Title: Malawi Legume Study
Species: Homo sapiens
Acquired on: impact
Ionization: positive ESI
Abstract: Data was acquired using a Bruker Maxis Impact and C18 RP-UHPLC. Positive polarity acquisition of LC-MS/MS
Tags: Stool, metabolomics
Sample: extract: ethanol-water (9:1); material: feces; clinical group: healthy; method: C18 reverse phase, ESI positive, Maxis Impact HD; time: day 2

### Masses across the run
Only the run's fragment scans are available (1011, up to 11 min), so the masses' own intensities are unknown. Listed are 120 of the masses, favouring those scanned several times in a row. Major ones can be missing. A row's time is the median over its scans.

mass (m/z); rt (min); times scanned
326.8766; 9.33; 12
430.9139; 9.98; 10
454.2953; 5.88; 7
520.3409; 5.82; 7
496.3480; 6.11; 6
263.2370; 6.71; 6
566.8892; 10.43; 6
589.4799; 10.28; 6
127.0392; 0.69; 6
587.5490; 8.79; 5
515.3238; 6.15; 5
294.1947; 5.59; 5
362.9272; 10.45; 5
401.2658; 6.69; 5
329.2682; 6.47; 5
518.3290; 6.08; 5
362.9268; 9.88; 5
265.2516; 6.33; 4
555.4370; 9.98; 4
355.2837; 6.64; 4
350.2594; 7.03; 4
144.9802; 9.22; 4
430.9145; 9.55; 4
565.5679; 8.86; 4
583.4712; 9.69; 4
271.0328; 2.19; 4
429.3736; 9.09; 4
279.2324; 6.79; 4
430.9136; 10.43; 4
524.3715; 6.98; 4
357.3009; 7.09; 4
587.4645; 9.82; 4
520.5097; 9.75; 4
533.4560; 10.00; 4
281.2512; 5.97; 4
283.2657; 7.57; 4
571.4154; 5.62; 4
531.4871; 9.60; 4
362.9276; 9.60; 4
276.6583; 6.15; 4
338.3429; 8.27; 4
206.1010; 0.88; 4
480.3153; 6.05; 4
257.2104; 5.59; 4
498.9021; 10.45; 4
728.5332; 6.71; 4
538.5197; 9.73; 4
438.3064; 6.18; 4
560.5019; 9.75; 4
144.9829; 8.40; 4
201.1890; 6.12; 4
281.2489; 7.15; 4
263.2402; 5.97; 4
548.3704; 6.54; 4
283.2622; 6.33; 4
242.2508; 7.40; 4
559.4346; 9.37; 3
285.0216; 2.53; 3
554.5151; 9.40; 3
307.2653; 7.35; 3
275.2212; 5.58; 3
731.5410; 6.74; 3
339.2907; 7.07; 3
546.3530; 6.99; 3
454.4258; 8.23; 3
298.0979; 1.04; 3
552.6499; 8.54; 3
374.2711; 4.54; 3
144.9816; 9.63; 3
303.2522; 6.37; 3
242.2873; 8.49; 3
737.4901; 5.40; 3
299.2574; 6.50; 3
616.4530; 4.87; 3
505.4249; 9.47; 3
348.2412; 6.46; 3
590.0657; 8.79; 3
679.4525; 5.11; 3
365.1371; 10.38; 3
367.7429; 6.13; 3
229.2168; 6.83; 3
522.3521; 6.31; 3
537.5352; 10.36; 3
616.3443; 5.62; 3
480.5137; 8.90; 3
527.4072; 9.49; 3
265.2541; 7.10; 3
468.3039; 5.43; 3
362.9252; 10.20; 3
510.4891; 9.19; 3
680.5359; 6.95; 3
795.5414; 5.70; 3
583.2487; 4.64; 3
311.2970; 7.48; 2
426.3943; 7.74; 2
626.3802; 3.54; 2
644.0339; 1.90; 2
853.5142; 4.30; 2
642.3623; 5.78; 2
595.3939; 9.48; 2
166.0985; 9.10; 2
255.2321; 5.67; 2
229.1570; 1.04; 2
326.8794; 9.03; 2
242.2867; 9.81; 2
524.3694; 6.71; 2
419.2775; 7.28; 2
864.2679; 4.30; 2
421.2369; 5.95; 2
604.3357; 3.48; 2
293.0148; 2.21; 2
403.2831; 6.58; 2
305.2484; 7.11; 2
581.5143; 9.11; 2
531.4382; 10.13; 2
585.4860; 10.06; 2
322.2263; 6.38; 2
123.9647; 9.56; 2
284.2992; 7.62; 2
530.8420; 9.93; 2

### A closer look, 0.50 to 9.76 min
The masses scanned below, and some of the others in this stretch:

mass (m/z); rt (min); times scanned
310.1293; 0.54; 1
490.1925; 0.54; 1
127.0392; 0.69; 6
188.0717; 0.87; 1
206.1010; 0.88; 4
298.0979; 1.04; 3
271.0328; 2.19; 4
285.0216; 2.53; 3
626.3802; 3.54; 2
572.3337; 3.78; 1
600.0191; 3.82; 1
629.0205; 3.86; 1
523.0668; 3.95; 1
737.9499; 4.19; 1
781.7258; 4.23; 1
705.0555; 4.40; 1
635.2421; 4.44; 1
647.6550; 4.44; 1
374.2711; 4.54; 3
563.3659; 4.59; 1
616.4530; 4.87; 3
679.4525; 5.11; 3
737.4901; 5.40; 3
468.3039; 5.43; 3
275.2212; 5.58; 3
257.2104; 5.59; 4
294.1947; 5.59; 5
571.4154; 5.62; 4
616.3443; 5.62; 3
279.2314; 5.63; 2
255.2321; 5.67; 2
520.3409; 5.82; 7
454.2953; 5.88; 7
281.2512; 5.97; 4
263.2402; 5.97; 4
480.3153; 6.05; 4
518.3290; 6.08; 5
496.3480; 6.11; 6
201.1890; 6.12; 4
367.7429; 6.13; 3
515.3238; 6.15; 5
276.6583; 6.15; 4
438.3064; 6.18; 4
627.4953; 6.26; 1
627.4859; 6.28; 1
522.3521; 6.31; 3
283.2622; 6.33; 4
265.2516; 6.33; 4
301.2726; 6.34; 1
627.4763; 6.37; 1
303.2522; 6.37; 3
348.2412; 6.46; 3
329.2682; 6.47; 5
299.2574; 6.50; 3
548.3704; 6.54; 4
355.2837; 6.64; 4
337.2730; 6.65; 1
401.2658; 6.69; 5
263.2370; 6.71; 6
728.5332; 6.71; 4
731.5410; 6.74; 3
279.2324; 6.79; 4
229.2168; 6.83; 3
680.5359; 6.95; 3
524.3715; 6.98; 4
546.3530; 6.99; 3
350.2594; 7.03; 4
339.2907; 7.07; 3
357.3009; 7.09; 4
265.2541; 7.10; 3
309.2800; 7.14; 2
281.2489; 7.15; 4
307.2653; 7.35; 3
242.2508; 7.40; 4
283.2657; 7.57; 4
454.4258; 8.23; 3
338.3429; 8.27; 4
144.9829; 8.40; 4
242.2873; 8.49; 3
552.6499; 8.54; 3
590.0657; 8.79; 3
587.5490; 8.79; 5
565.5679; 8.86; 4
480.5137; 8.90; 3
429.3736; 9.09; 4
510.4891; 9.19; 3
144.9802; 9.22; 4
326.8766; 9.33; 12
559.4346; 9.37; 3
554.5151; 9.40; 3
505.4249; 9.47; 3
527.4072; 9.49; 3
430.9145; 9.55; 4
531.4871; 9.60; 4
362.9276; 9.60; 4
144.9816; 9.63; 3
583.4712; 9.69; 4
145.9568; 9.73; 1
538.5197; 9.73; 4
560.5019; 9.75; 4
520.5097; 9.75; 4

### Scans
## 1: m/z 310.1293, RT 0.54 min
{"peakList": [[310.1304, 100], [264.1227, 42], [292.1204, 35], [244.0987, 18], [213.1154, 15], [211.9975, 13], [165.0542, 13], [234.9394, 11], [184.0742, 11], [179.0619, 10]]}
Best ion formula, uncertain: C15H20NO6+. (p = 0.78).
Annotated peaks:
310.1304: C15H20NO6+ precursor
292.1204: C15H18NO5+ loss of H2O
264.1227: C14H18NO4+ loss of CH2O2
244.0987: C14H14NO3+
165.0542: C9H9O3+

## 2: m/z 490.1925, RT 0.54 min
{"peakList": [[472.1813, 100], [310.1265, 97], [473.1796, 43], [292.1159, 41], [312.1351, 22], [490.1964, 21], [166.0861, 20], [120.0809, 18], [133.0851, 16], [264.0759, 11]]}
Best ion formula, uncertain: C21H32NO12+. (p = 0.78).
Annotated peaks:
490.1964: C21H32NO12+ precursor
472.1813: C21H30NO11+ loss of H2O
166.0861: C9H12NO2+
133.0851: C6H13O3+
120.0809: C8H10N+

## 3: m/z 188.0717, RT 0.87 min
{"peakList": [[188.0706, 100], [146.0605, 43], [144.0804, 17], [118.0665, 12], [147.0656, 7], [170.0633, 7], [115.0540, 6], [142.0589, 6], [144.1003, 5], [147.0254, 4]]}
Composition C11H10NO2+; not identified further. (p = 0.99).
Annotated peaks:
188.0706: C11H10NO2+ precursor
146.0605: C9H8NO+ loss of C2H2O
144.0804: C10H10N+ loss of CO2
118.0665: C8H8N+ loss of C3H2O2
115.0540: C9H7+ loss of C2H3NO2

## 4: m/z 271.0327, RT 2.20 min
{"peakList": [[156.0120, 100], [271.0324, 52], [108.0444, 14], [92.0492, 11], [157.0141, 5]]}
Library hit: sulfamethizole; C9H10N4O2S2; [M+H]+; Cc1nnc(NS(=O)(=O)c2ccc(N)cc2)s1.
Annotated peaks:
271.0324: C9H11N4O2S2+ precursor
156.0120: C6H6NO2S+
108.0444: C6H6NO+
92.0492: C6H6N+

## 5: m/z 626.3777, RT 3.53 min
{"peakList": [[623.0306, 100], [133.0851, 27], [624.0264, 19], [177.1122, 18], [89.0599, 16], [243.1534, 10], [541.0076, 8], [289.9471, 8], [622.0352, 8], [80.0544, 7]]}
By mass alone: 89.0599 C4H9O2+. Possible markers: 89.0599 (polyethylene glycol unit).

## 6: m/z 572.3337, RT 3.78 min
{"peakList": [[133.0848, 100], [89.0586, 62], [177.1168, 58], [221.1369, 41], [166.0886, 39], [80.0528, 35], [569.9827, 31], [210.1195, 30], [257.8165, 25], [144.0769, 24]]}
By mass alone: 89.0586 C4H9O2+. Possible markers: 89.0586 (polyethylene glycol unit).

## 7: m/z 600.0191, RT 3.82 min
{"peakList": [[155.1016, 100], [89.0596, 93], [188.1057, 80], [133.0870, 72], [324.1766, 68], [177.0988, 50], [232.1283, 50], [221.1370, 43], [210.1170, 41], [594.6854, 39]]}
By mass alone: 89.0596 C4H9O2+. Possible markers: 89.0596 (polyethylene glycol unit).

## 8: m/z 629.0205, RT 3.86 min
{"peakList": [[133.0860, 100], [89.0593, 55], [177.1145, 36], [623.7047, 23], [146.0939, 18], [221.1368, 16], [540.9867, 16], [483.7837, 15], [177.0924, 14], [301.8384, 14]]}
By mass alone: 89.0593 C4H9O2+. Possible markers: 89.0593 (polyethylene glycol unit).

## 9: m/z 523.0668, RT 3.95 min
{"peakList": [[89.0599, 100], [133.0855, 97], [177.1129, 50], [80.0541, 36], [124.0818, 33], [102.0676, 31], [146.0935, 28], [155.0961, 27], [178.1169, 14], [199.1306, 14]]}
By mass alone: 89.0599 C4H9O2+. Possible markers: 89.0599 (polyethylene glycol unit).

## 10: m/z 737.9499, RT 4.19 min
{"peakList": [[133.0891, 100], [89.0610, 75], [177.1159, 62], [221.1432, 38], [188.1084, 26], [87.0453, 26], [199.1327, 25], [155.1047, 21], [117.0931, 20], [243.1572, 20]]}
By mass alone: 89.0610 C4H9O2+, 87.0453 C4H7O2+. Possible markers: 89.0610 (polyethylene glycol unit).

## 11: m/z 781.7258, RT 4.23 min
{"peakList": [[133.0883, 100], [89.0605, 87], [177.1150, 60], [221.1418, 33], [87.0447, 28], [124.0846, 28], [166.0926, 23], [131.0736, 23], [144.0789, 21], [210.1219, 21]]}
By mass alone: 89.0605 C4H9O2+, 87.0447 C4H7O2+. Possible markers: 89.0605 (polyethylene glycol unit).

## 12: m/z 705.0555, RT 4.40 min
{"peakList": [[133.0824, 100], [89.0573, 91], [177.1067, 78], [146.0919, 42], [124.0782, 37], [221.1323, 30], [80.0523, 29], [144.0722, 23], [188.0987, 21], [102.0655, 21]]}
By mass alone: 146.0919 C5H12N3O2+, 102.0655 C3H8N3O+.

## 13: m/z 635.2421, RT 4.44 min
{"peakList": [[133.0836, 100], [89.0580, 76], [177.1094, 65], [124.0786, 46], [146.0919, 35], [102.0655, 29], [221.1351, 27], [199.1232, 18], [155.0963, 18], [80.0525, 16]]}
By mass alone: 146.0919 C5H12N3O2+, 102.0655 C3H8N3O+.

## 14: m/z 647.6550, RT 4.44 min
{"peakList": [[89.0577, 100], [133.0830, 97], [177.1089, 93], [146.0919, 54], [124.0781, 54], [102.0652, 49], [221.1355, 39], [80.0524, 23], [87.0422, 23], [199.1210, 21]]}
By mass alone: 146.0919 C5H12N3O2+, 102.0652 C3H8N3O+.

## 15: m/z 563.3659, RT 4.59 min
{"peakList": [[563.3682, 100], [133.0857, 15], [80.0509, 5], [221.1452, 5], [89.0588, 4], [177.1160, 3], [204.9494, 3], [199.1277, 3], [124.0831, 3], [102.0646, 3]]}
By mass alone: 89.0588 C4H9O2+, 80.0509 C5H6N+. Possible markers: 89.0588 (polyethylene glycol unit).

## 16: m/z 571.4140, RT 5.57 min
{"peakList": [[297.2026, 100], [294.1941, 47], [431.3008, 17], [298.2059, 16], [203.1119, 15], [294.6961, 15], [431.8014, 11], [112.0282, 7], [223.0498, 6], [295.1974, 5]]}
Composition C30H60NaO8+; not identified further. (p = 0.98). Likely class: Glycerolipids.
Annotated peaks:
297.2026: C15H30NaO4+

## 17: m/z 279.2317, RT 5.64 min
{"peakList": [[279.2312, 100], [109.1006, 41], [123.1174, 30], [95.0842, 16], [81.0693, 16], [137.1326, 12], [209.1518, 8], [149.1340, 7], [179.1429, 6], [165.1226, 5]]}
Composition C18H31O2+; not identified further. (p = 1.00).
Annotated peaks:
279.2312: C18H31O2+ precursor
179.1429: C12H19O+
149.1340: C11H17+
137.1326: C10H17+
123.1174: C9H15+
109.1006: C8H13+
81.0693: C6H9+

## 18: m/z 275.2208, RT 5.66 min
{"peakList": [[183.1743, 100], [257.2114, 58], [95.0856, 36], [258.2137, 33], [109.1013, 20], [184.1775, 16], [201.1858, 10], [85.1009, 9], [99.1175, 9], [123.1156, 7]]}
[M+H]+ of MG 12:0, C15H30O4. (p = 0.90).
Annotated peaks:
257.2114: C15H29O3+ loss of H2O
201.1858: C12H25O2+ loss of C3H6O2
183.1743: C12H23O+ loss of C3H8O3
109.1013: C8H13+
99.1175: C7H15+
95.0856: C7H11+
85.1009: C6H13+

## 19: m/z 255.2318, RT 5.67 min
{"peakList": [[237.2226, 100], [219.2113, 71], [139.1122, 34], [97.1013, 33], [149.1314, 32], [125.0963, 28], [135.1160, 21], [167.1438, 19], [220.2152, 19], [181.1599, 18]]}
Composition C16H31O2+; not identified further. (p = 1.00).
Annotated peaks:
237.2226: C16H29O+ loss of H2O
219.2113: C16H27+ loss of 2 H2O
181.1599: C12H21O+ loss of C4H10O
167.1438: C11H19O+ loss of C5H12O
139.1122: C9H15O+
135.1160: C10H15+
125.0963: C8H13O+
97.1013: C7H13+

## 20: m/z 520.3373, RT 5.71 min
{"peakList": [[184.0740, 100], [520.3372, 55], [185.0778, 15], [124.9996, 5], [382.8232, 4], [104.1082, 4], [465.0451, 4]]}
lysophosphatidylcholine; LPC 18:2; C26H50NO7P; [M+H]+.
Annotated peaks:
520.3372: C26H51NO7P+ precursor
184.0740: C5H15NO4P+
124.9996: C2H6O4P+
104.1082: C5H14NO+

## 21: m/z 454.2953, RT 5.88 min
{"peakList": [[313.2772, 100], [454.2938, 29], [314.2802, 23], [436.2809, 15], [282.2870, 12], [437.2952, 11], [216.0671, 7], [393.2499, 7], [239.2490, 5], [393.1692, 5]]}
Fragments are those of a lysophosphatidylethanolamine. Mass fits LPE 16:0, C21H44NO7P, as [M+H]+. The spectrum gives chain length, not branching or attachment site.
Annotated peaks:
454.2938: C21H45NO7P+ precursor
436.2809: C21H43NO6P+ loss of H2O

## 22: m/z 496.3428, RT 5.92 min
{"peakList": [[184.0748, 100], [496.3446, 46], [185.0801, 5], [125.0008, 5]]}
Composition C24H51NO7P+; not identified further. (p = 0.99). Likely class: Glycerophospholipids.
Annotated peaks:
496.3446: C24H51NO7P+ precursor
125.0008: C2H6O4P+

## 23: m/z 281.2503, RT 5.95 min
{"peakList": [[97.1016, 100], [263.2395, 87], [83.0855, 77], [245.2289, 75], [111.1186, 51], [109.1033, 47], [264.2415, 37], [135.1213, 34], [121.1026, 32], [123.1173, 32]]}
Composition C18H33O2+; not identified further. (p = 1.00). Likely class: Fatty Acyls.
Annotated peaks:
263.2395: C18H31O+ loss of H2O
245.2289: C18H29+ loss of 2 H2O
123.1173: C9H15+
121.1026: C9H13+
97.1016: C7H13+
83.0855: C6H11+

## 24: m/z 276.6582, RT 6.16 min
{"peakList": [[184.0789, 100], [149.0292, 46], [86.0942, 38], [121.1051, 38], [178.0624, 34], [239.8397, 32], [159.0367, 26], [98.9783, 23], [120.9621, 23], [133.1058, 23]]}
Not annotated.

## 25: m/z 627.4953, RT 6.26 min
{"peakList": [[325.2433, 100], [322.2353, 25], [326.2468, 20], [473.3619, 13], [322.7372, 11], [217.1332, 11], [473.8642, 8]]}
Candidate ion formulas, none certain: C35H67N2O7+, score 0.16.

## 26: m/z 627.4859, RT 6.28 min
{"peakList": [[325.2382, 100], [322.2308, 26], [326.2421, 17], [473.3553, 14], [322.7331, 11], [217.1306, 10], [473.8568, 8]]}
Composition C34H68NaO8+; not identified further. (p = 0.99) Likely class: Glycerolipids.

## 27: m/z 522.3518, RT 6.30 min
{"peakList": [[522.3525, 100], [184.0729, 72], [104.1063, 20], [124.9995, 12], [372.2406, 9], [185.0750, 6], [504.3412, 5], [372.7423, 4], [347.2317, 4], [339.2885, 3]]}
Tentative: LPC 18:1 (C26H52NO7P, [M+H]+).
Annotated peaks:
522.3525: C26H53NO7P+ precursor
339.2885: C21H39O3+
184.0729: C5H15NO4P+
124.9995: C2H6O4P+
104.1063: C5H14NO+

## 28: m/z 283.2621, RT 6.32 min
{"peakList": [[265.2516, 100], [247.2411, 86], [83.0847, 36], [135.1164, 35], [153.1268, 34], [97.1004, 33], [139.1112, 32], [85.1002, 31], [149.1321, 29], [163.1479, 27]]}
Composition C18H35O2+; not identified further. (p = 1.00).
Annotated peaks:
265.2516: C18H33O+ loss of H2O
247.2411: C18H31+ loss of 2 H2O
153.1268: C10H17O+
149.1321: C11H17+
139.1112: C9H15O+
135.1164: C10H15+
97.1004: C7H13+
85.1002: C6H13+
83.0847: C6H11+

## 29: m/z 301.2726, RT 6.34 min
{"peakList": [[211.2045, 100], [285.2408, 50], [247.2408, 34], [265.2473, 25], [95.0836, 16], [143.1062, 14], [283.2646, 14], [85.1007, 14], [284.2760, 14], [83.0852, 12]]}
Ion C18H37O3+, likely [M+H]+ of C18H36O3; structure open. (p = 0.78).
Annotated peaks:
285.2408: C17H33O3+ loss of CH4
283.2646: C18H35O2+ loss of H2O
247.2408: C18H31+ loss of 3 H2O
211.2045: C14H27O+ loss of C4H10O2
143.1062: C8H15O2+
85.1007: C6H13+
83.0852: C6H11+
Chance of each structure for C18H36O3 [M+H]+:
2-hydroxybutyl tetradecanoate, CCCCCCCCCCCCCC(=O)OCC(O)CC, p=0.23
not listed, p=0.77

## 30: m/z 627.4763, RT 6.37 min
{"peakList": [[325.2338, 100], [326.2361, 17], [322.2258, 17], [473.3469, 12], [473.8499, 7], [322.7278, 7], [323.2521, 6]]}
Composition C34H68NaO8+; not identified further. (p = 0.99).
Annotated peaks:
325.2338: C17H34NaO4+

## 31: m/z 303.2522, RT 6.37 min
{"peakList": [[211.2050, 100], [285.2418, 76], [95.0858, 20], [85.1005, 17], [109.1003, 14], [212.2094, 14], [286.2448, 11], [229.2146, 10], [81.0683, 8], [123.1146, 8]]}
[M+H]+ of MG 14:0, C17H34O4; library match, given at the level the spectrum supports. Compound class: monoacylglycerol.
Annotated peaks:
285.2418: C17H33O3+ loss of H2O
211.2050: C14H27O+ loss of C3H8O3
109.1003: C8H13+
95.0858: C7H11+
85.1005: C6H13+

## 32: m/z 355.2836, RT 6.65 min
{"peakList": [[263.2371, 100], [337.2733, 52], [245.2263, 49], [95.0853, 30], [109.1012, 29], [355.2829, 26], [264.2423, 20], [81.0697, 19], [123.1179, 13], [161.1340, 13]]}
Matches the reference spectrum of MG 18:2: C21H38O4, ion [M+H]+. Belongs to monoacylglycerol.
Annotated peaks:
355.2829: C21H39O4+ precursor
337.2733: C21H37O3+ loss of H2O
263.2371: C18H31O+ loss of C3H8O3
245.2263: C18H29+
161.1340: C12H17+
123.1179: C9H15+
109.1012: C8H13+
95.0853: C7H11+
81.0697: C6H9+

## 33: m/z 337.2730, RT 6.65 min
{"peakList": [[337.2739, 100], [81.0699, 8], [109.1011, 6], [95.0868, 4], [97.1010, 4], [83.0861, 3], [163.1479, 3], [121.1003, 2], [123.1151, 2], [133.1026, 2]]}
Appears at about the same time as scan 32, and together they fit one molecule, C21H38O4, as [M+H]+ there and [M+H-H2O]+ here. The ion is then C21H37O3+.
Annotated peaks:
337.2739: C21H37O3+ precursor
163.1479: C12H19+
133.1026: C10H13+
121.1003: C9H13+
109.1011: C8H13+
97.1010: C7H13+
95.0868: C7H11+
83.0861: C6H11+
81.0699: C6H9+

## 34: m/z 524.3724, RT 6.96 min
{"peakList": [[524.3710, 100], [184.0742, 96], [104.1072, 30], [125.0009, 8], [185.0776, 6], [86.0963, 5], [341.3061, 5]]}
LPC 18:0, C26H54NO7P, [M+H]+; lysophosphatidylcholine by its class-specific fragments.
Annotated peaks:
524.3710: C26H55NO7P+ precursor
341.3061: C21H41O3+
184.0742: C5H15NO4P+
125.0009: C2H6O4P+
104.1072: C5H14NO+
86.0963: C5H12N+

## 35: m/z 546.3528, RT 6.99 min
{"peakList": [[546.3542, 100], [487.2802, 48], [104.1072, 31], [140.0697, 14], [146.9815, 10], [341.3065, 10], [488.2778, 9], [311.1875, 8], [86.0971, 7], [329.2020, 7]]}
Elutes with scan 34, and together they fit one molecule, C26H54NO7P, as [M+H]+ there and [M+Na]+ here. C26H54NO7P, [M+Na]+: LPC 18:0 or an isomer (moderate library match).
Annotated peaks:
546.3542: C26H54NNaO7P+ precursor
488.2778: C22H44NNaO7P+ loss of C4H10
487.2802: C23H45NaO7P+ loss of C3H9N
341.3065: C21H41O3+
146.9815: C2H5NaO4P+
104.1072: C5H14NO+
86.0971: C5H12N+

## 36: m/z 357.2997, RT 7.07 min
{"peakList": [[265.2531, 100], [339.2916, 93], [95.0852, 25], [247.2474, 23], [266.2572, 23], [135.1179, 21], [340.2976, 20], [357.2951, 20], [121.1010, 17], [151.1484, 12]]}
C21H40O4, [M+H]+: MG 18:1 or an isomer (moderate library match). Compound class: monoacylglycerol.
Annotated peaks:
339.2916: C21H39O3+ loss of H2O
265.2531: C18H33O+ loss of C3H8O3
151.1484: C11H19+
135.1179: C10H15+
121.1010: C9H13+
95.0852: C7H11+

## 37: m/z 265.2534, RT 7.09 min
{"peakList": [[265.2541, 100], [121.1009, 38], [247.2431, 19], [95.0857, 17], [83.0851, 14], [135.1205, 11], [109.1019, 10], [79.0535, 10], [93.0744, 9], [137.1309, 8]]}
Composition C18H33O+; not identified further. (p = 1.00).
Annotated peaks:
265.2541: C18H33O+ precursor
247.2431: C18H31+ loss of H2O
121.1009: C9H13+
109.1019: C8H13+
95.0857: C7H11+
83.0851: C6H11+
79.0535: C6H7+

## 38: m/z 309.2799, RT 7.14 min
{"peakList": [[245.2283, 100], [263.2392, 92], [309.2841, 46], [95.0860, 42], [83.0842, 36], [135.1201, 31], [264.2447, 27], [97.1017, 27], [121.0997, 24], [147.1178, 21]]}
Ion C20H37O2+, likely [M+H]+ of C20H36O2; structure open. (p = 0.95). Likely class: Fatty Acyls.
Annotated peaks:
263.2392: C18H31O+ loss of C2H6O
245.2283: C18H29+
147.1178: C11H15+
97.1017: C7H13+
95.0860: C7H11+

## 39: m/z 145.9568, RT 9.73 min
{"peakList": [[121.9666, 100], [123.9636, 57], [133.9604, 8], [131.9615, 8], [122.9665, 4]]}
Reads as inorganic or metal-containing ion. (p = 0.80)

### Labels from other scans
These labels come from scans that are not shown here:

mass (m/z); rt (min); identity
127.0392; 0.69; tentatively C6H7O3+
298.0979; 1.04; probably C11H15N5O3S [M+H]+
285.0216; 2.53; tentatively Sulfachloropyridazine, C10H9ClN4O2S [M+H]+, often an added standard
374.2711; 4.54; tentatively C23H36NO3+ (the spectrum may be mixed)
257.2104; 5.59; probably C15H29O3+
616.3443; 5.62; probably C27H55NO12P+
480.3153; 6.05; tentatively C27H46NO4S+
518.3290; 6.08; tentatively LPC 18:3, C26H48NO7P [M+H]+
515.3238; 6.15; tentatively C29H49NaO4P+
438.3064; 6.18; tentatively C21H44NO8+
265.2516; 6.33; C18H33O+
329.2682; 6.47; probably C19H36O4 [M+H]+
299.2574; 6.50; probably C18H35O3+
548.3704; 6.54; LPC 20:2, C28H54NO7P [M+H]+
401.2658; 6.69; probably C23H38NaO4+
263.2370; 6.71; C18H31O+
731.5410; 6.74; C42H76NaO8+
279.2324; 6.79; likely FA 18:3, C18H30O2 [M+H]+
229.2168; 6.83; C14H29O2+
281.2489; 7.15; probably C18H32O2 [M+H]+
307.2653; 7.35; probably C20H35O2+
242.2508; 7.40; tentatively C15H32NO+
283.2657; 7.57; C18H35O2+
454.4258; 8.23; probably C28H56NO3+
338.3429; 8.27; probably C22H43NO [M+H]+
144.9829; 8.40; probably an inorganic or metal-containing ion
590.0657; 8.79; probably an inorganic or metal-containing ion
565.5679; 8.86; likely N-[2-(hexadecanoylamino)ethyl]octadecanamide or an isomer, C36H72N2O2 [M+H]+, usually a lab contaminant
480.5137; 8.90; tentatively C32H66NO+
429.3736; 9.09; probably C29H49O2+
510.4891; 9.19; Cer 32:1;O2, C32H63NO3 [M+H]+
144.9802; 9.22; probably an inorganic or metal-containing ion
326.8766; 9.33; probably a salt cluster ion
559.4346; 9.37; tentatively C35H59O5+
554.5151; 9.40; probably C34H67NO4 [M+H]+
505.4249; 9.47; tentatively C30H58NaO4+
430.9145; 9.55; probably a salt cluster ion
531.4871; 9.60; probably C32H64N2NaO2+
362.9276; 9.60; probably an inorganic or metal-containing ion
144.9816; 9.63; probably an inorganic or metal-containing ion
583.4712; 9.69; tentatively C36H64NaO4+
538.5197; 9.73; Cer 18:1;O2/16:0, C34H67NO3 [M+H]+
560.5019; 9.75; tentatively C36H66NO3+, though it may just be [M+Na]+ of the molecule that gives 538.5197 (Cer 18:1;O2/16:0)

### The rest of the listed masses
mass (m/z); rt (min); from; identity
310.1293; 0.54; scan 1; tentatively C15H20NO6+
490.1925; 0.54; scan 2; tentatively C21H32NO12+
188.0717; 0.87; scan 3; C11H10NO2+
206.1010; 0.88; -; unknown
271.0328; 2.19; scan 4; putatively sulfamethizole, C9H10N4O2S2 [M+H]+, often an added standard
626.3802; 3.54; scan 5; unknown
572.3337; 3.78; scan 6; unknown
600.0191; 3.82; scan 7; unknown
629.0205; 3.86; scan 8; unknown
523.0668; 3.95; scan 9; unknown
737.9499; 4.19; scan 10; unknown
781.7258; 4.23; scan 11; unknown
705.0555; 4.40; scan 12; unknown
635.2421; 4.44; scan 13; unknown
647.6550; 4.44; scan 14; unknown
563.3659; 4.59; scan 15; unknown
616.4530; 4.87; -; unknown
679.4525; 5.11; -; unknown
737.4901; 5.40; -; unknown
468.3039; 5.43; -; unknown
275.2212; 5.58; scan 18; MG 12:0, C15H30O4 [M+H]+
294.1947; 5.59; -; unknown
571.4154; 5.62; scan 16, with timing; probably [2M+Na]+ of the molecule that gives 275.2212 (MG 12:0)
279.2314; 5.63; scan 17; C18H31O2+
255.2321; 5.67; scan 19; C16H31O2+
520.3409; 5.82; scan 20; LPC 18:2, C26H50NO7P [M+H]+
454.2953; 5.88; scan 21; LPE 16:0, C21H44NO7P [M+H]+
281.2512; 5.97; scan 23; C18H33O2+
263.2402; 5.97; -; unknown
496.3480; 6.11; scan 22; C24H51NO7P+
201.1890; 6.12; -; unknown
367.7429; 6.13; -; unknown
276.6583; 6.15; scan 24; unknown
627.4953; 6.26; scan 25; unknown
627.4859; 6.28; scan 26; C34H68NaO8+
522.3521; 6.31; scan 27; tentatively LPC 18:1 or an isomer, C26H52NO7P [M+H]+
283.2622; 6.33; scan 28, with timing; probably [M+H-H2O]+ of the molecule that gives 301.2726 (C18H36O3)
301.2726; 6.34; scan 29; probably C18H36O3 [M+H]+
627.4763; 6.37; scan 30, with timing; probably [2M+Na]+ of the molecule that gives 303.2522 (putatively MG 14:0)
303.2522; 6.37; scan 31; putatively MG 14:0, C17H34O4 [M+H]+
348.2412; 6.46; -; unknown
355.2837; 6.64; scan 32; putatively MG 18:2, C21H38O4 [M+H]+
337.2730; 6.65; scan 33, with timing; probably [M+H-H2O]+ of the molecule that gives 355.2837 (putatively MG 18:2)
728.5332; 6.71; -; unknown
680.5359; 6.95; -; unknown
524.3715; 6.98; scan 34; LPC 18:0, C26H54NO7P [M+H]+
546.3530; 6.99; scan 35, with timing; probably [M+Na]+ of the molecule that gives 524.3715 (LPC 18:0)
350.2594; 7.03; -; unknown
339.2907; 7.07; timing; probably [M+H-H2O]+ of the molecule that gives 357.3009 (tentatively MG 18:1 or an isomer)
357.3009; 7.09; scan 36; tentatively MG 18:1 or an isomer, C21H40O4 [M+H]+
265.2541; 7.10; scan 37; C18H33O+
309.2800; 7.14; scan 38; probably C20H36O2 [M+H]+
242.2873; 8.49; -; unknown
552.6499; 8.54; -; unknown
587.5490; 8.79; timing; probably [M+Na]+ of the molecule that gives 565.5679 (likely N-[2-(hexadecanoylamino)ethyl]octadecanamide or an isomer), usually a lab contaminant
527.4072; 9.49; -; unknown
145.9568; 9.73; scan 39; probably an inorganic or metal-containing ion
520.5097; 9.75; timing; probably [M+H-H2O]+ of the molecule that gives 538.5197 (Cer 18:1;O2/16:0)

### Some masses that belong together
- At 5.58 min, 2 masses probably come from one molecule, MG 12:0 (C15H30O4): 275.2212 [M+H]+ and 571.4154 [2M+Na]+.
- At 6.34 min, 2 masses probably come from one molecule, C18H36O3: 301.2726 [M+H]+ and 283.2622 [M+H-H2O]+.
- At 6.37 min, 2 masses probably come from one molecule, putatively MG 14:0 (C17H34O4): 303.2522 [M+H]+ and 627.4763 [2M+Na]+.
- At 6.64 min, 2 masses probably come from one molecule, putatively MG 18:2 (C21H38O4): 355.2837 [M+H]+ and 337.2730 [M+H-H2O]+.
- At 6.98 min, 2 masses probably come from one molecule, LPC 18:0 (C26H54NO7P): 524.3715 [M+H]+ and 546.3530 [M+Na]+.
- At 7.09 min, 2 masses probably come from one molecule, tentatively MG 18:1 or an isomer (C21H40O4): 357.3009 [M+H]+ and 339.2907 [M+H-H2O]+.
- At 8.86 min, 2 masses probably come from one molecule, likely N-[2-(hexadecanoylamino)ethyl]octadecanamide or an isomer (C36H72N2O2), usually a lab contaminant: 565.5679 [M+H]+ and 587.5490 [M+Na]+.
- At 9.73 min, 2 masses probably come from one molecule, Cer 18:1;O2/16:0 (C34H67NO3): 538.5197 [M+H]+ and 520.5097 [M+H-H2O]+.